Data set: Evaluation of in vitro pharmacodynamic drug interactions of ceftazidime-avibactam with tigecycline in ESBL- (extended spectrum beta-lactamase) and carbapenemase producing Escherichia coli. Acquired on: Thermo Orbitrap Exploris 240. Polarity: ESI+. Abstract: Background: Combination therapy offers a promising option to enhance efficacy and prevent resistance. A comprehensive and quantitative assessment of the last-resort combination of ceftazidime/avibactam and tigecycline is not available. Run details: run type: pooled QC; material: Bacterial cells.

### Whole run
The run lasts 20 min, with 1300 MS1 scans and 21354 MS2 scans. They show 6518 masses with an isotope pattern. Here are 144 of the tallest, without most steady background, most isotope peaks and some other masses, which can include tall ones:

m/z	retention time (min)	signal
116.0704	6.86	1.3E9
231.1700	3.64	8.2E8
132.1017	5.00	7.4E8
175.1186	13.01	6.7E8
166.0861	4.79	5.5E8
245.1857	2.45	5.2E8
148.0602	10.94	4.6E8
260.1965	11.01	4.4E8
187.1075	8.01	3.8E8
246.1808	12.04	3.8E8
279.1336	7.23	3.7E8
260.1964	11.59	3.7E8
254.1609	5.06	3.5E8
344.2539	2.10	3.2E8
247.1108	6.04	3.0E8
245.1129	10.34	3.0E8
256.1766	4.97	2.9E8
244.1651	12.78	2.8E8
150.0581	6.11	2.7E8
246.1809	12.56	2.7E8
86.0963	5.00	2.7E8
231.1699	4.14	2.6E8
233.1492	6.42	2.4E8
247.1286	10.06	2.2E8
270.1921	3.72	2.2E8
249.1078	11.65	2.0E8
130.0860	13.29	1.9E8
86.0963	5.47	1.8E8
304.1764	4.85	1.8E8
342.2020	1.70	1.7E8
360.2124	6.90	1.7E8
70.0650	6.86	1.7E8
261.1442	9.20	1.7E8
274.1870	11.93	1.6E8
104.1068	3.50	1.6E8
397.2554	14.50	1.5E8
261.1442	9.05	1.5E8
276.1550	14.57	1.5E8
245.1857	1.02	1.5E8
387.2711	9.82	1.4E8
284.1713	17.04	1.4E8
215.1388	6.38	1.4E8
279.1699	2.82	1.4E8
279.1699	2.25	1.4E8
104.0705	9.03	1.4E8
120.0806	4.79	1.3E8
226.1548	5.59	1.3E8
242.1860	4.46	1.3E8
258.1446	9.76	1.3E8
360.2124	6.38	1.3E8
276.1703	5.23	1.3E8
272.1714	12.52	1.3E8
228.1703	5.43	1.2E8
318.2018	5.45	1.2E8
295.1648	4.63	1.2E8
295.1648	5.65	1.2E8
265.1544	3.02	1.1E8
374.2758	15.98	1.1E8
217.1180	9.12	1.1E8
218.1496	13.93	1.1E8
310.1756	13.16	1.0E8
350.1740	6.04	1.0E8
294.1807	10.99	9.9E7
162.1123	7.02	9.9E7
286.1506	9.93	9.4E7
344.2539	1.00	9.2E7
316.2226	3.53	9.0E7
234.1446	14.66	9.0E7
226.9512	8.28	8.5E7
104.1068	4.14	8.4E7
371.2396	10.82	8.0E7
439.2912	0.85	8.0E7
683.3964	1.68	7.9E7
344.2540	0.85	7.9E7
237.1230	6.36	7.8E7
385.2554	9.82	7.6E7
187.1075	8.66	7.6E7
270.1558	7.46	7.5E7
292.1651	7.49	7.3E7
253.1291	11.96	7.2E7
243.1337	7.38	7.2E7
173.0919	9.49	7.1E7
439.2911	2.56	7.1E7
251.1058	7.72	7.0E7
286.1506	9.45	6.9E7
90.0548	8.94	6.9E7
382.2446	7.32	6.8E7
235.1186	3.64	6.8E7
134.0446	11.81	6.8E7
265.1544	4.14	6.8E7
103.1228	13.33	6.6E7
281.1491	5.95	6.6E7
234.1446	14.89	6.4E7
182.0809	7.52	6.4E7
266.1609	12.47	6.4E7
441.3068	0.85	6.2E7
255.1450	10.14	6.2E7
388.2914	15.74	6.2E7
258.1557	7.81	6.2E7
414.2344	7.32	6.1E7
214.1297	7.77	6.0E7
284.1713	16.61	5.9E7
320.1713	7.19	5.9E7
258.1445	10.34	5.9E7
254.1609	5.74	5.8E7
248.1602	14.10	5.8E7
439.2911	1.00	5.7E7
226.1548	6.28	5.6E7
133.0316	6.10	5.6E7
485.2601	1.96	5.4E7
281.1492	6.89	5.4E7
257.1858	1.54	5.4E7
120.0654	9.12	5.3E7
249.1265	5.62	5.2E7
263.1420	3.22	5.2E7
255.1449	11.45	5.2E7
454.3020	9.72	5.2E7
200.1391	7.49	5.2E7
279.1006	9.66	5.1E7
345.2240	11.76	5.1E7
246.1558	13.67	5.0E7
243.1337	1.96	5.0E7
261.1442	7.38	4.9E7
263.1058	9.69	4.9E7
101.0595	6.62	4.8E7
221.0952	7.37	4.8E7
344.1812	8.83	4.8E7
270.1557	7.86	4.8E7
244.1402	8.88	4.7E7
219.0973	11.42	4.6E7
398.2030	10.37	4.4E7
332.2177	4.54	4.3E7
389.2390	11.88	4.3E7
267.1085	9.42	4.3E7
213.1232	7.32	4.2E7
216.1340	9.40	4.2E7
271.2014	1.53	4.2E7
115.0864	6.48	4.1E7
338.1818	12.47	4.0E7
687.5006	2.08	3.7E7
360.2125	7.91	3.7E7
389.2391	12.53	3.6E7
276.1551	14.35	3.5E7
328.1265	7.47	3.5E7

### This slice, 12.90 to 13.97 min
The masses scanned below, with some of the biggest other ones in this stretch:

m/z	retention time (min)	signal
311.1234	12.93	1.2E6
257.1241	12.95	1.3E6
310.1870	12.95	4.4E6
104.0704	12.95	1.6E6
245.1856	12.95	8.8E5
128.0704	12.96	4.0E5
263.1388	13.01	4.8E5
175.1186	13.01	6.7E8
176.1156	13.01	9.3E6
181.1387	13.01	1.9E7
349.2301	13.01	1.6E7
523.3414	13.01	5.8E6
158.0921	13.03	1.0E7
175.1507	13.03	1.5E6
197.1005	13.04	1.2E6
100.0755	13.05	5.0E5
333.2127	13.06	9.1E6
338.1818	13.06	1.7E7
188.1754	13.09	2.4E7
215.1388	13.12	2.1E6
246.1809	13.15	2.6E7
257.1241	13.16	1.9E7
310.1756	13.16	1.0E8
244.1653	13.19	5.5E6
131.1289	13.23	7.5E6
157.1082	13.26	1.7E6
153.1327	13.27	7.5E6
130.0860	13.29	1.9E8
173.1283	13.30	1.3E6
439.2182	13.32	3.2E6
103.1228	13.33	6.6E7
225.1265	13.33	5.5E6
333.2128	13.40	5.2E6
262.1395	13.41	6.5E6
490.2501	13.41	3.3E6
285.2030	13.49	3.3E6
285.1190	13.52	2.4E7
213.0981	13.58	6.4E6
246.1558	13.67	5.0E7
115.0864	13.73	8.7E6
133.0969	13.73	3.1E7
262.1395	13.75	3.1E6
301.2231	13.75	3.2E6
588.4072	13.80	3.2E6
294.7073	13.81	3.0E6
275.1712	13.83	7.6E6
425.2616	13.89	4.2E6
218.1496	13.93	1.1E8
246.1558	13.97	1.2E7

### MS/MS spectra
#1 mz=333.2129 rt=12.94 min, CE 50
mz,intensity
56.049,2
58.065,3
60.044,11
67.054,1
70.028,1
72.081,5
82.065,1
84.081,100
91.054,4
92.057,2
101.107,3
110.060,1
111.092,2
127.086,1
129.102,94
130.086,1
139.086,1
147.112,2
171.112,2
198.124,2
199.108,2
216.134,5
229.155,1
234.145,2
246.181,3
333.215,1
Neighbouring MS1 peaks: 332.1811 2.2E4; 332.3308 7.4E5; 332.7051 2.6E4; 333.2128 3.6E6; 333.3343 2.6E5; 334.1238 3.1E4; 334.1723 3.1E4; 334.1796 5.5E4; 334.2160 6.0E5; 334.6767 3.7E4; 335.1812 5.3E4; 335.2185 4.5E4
[M+H]+ of C14H28N4O5; a weak lead is Ser-Lys-Val, CC(C)C(NC(=O)C(CCCCN)NC(=O)C(N)CO)C(=O)O or something close to it. Estimated probability 0.57. Likely class: Polypeptides.

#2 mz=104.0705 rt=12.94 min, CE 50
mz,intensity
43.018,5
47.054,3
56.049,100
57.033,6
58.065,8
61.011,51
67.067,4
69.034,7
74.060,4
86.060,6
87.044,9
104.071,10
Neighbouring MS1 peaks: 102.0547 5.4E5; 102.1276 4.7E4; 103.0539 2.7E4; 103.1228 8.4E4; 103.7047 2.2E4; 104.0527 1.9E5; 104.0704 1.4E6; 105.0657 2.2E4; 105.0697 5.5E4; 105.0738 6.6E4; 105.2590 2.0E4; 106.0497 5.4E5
Likely formula C4H9NO2 ([M+H]+, ion C4H10NO2+). Estimated probability 0.86.
Candidates for C4H9NO2 [M+H]+, with the chance of each:
- (3-aminooxetan-3-yl)methanol, NC1(CO)COC1 11%
- other 89%

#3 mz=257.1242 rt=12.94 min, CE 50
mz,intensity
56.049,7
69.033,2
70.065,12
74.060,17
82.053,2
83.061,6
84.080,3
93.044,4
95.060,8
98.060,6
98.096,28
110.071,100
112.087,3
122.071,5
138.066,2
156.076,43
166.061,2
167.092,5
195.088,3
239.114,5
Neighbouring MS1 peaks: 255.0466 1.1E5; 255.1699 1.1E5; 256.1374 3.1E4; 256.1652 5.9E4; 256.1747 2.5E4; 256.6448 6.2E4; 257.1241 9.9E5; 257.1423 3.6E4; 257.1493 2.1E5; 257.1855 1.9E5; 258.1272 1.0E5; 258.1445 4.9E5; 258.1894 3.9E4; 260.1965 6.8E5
Assigned ions: 156.076 C6H10N3O2+, 110.071 C5H8N3+, 98.096 C6H12N+. Likely Thr-His, CC(O)C(N)C(=O)NC(Cc1cnc[nH]1)C(=O)O or a close isomer (C10H16N4O4, [M+H]+). Estimated probability 0.72. Likely class: Carboxylic acids and derivatives.

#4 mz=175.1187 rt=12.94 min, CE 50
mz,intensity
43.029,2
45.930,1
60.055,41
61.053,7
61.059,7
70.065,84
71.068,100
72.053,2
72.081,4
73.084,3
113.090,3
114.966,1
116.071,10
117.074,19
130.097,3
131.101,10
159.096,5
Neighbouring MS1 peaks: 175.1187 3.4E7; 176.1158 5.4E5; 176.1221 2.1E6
The ion is C6H15N4O2+. Estimated probability 1.00. Likely class: Carboxylic acids and derivatives.

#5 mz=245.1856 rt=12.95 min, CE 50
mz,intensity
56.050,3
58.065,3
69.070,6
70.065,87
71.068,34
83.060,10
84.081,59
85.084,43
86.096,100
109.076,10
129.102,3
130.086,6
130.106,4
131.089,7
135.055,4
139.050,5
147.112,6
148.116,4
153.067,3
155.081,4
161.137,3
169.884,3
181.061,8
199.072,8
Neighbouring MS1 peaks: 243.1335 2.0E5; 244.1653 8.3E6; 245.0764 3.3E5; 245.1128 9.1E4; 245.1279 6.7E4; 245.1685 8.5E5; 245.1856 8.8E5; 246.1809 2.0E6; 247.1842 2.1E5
Assigned product ions: 109.076 C6H9N2+, 86.096 C5H12N+, 84.081 C5H10N+, 83.060 C4H7N2+, 70.065 C4H8N+, 69.070 C5H9+. Likely formula C12H24N2O3 ([M+H]+, ion C12H25N2O3+). Estimated probability 0.93. Likely class: Carboxylic acids and derivatives.

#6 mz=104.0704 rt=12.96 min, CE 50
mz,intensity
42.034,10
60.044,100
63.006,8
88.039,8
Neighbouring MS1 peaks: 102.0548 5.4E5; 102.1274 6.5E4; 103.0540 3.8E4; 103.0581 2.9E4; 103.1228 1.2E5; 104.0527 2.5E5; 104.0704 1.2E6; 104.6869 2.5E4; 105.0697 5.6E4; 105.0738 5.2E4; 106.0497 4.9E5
The ion is C4H10NO2+. Estimated probability 0.99.

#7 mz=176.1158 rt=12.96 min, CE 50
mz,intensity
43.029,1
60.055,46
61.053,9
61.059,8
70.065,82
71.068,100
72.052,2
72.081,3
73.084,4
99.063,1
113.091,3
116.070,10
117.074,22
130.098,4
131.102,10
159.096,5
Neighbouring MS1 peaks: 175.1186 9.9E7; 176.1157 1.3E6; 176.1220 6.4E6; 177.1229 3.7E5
Small ions: 116.070 C5H10NO2+, 70.065 C4H8N+. Commonly read as 70.065 (proline immonium), though other structures fit. No formula scored well. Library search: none. The spectrum may be mixed.

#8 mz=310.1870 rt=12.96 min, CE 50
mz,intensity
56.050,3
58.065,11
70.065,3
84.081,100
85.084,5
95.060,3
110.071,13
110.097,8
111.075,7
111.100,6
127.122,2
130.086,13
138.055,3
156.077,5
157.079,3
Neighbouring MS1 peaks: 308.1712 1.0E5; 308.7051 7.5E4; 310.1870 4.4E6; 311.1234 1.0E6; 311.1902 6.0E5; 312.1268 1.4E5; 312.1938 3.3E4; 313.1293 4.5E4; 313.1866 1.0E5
Level 4: C14H23N5O3 | [M+H]+.

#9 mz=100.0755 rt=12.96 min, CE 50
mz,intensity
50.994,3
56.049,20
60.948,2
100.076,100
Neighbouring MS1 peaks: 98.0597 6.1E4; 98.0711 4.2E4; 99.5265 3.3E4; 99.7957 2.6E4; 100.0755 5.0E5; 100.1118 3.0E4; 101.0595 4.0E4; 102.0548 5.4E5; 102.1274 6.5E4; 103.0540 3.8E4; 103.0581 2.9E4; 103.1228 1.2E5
The ion is C5H10NO+. Estimated probability 0.99.

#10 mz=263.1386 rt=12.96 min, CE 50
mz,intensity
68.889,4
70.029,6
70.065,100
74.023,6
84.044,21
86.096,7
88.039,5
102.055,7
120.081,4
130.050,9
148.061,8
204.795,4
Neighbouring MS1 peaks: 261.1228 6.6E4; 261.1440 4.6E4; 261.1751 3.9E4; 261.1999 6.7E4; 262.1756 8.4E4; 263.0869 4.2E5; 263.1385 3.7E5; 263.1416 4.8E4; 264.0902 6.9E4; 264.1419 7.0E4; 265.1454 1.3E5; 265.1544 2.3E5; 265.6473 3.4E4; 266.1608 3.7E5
[M+H]+ of C14H18N2O3; a weak lead is Prolylyphenylalanine, O=C(O)C(Cc1ccccc1)NC(=O)C1CCCN1 or something close to it. Estimated probability 0.50. The spectrum may be mixed.
Candidates for C14H18N2O3 [M+H]+, with the chance of each:
- Prolylyphenylalanine, O=C(O)C(Cc1ccccc1)NC(=O)C1CCCN1 39%
- other 61%

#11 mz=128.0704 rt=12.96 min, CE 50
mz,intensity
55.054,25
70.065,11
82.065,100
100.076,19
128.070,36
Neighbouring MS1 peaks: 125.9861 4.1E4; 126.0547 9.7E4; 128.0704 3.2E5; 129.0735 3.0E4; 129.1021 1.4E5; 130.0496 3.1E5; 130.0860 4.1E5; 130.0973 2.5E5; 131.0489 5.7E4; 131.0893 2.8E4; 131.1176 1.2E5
The ion is C6H10NO2+. Estimated probability 1.00.
Candidates, with the chance of each:
- O=C(O)C1=NCCCC1 as [M+H]+ 31%
- Isoguvacine, O=C(O)C1=CCNCC1 as [M+H]+ 7%
- O=C(O)C1CCC(O)CN1 as [M+H-H2O]+ 4%
- 4-Methylene-proline, C=C1CNC(C(=O)O)C1 as [M+H]+ 4%
- other 54%

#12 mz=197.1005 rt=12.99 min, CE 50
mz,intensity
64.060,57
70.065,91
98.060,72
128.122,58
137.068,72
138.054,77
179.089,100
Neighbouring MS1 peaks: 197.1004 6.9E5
Elutes with scan 4, and the two masses fit one molecule, C6H14N4O2, as [M+H]+ there and [M+Na]+ here. Precursor loses H2O to 179.089. Assigned product ions: 179.089 C6H12N4NaO+, 137.068 C5H10N2NaO+, 98.060 C5H8NO+, 70.065 C4H8N+. Tentatively Arginine, NC(N)=NCCCC(N)C(=O)O (C6H14N4O2, [M+Na]+). Estimated probability 0.52. Likely class: Carboxylic acids and derivatives.
Candidates for C6H14N4O2 [M+Na]+, with the chance of each:
- Arginine, NC(N)=NCCCC(N)C(=O)O 52%
- other 48%

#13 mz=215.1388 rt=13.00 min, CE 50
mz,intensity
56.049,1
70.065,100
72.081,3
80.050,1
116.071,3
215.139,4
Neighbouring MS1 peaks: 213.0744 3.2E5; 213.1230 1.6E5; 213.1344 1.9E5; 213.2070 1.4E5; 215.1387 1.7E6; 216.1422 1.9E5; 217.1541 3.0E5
Likely H-Pro-Val-OH, CC(C)C(NC(=O)C1CCCN1)C(=O)O or a close isomer (C10H18N2O3, [M+H]+). Estimated probability 0.78. Likely class: Carboxylic acids and derivatives.

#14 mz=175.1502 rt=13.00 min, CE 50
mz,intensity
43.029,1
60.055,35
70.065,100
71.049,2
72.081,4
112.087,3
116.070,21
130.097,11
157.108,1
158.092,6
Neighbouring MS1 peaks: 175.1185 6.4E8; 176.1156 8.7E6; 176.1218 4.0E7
No formula scored well. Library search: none. The spectrum may be mixed.

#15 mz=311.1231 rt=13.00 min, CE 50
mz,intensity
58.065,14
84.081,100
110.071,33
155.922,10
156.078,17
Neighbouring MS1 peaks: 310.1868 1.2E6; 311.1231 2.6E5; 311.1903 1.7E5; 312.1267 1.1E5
Small ions: 110.071 C5H8N3+, 84.081 C5H10N+, 58.065 C3H8N+. Commonly read as 110.071 (histidine immonium), 84.081 (lysine or pipecolate immonium), though other structures fit. No formula scored well. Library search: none.

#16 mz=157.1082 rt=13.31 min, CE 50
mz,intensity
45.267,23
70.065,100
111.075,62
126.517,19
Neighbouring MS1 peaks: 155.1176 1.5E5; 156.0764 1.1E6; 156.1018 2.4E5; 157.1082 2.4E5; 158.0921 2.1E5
Likely formula C6H12N4O ([M+H]+, ion C6H13N4O+). Some main peaks are unassigned, so the spectrum may be mixed.

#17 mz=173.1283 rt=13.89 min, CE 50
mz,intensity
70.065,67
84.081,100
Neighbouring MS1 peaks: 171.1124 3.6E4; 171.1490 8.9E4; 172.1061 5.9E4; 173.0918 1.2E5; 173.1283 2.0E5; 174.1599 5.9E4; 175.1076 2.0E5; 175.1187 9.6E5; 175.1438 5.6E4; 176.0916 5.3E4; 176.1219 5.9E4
Likely formula C8H16N2O2 ([M+H]+, ion C8H17N2O2+). Estimated probability 0.89.

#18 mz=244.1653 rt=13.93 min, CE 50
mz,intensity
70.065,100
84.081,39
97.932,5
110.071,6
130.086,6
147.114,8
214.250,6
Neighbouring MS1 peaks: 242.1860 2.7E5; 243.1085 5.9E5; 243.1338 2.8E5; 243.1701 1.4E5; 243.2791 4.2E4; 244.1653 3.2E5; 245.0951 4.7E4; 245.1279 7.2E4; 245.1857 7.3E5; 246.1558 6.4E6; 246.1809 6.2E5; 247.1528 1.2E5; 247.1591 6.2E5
The ion is C11H22N3O3+. Estimated probability 1.00. Likely class: Carboxylic acids and derivatives. May be an in-source fragment.

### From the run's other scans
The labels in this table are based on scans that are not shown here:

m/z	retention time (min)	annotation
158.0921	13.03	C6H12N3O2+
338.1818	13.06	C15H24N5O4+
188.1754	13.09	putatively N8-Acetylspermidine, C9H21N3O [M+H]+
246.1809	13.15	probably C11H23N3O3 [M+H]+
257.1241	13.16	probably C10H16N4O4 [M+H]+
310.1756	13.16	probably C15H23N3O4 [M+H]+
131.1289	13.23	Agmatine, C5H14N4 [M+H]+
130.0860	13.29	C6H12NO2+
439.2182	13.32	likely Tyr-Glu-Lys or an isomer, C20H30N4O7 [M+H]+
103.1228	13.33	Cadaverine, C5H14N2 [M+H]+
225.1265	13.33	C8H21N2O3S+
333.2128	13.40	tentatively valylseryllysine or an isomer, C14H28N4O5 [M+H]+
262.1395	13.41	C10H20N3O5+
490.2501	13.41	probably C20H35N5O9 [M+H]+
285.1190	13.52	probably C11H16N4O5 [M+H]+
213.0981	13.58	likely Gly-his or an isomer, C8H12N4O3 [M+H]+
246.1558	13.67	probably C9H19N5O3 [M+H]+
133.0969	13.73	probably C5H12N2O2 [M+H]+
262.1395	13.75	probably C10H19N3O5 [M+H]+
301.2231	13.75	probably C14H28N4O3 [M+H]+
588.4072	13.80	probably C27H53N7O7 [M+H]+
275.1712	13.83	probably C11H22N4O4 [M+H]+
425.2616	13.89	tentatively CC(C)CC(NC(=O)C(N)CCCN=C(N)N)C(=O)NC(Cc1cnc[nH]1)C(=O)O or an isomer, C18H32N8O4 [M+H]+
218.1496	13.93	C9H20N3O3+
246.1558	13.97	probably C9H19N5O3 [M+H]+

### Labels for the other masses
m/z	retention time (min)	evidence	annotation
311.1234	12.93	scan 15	no label
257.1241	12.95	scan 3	likely Thr-His or an isomer, C10H16N4O4 [M+H]+
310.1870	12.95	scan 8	probably C14H23N5O3 [M+H]+
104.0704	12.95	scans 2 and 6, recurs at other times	probably C4H9NO2 [M+H]+ (perhaps background, or a peak's tail)
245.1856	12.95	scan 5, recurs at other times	probably C12H24N2O3 [M+H]+ (perhaps background, or a peak's tail)
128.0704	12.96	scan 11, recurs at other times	C6H10NO2+ (perhaps background, or a peak's tail)
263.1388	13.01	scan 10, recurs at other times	tentatively Prolylyphenylalanine or an isomer, C14H18N2O3 [M+H]+ (the spectrum may be mixed) (perhaps background, or a peak's tail)
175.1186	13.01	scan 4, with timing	probably [M+H]+ of the molecule that gives 197.1005 (tentatively Arginine)
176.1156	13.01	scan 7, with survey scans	probably an isotope peak of 175.1186
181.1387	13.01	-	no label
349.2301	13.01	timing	probably [2M+H]+ of the molecule that gives 197.1005 (tentatively Arginine)
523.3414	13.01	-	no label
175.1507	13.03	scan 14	no label
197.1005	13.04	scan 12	tentatively Arginine, C6H14N4O2 [M+Na]+
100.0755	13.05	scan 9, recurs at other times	C5H10NO+ (perhaps background, or a peak's tail)
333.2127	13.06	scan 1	tentatively Ser-Lys-Val or an isomer, C14H28N4O5 [M+H]+
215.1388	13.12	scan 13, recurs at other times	likely H-Pro-Val-OH or an isomer, C10H18N2O3 [M+H]+ (perhaps background, or a peak's tail)
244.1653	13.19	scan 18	C11H22N3O3+
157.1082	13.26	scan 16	probably C6H12N4O [M+H]+ (the spectrum may be mixed)
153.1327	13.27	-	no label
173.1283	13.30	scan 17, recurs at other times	probably C8H16N2O2 [M+H]+ (perhaps background, or a peak's tail)
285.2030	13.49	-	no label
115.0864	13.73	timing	probably [M+H-H2O]+ of the molecule that gives 133.0969 (C5H12N2O2)
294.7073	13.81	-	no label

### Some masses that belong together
- At 13.04 min, 3 masses probably come from one molecule, tentatively Arginine (C6H14N4O2): 197.1005 [M+Na]+, 175.1186 [M+H]+ and 349.2301 [2M+H]+.
- At 13.73 min, 2 masses probably come from one molecule, C5H12N2O2: 133.0969 [M+H]+ and 115.0864 [M+H-H2O]+.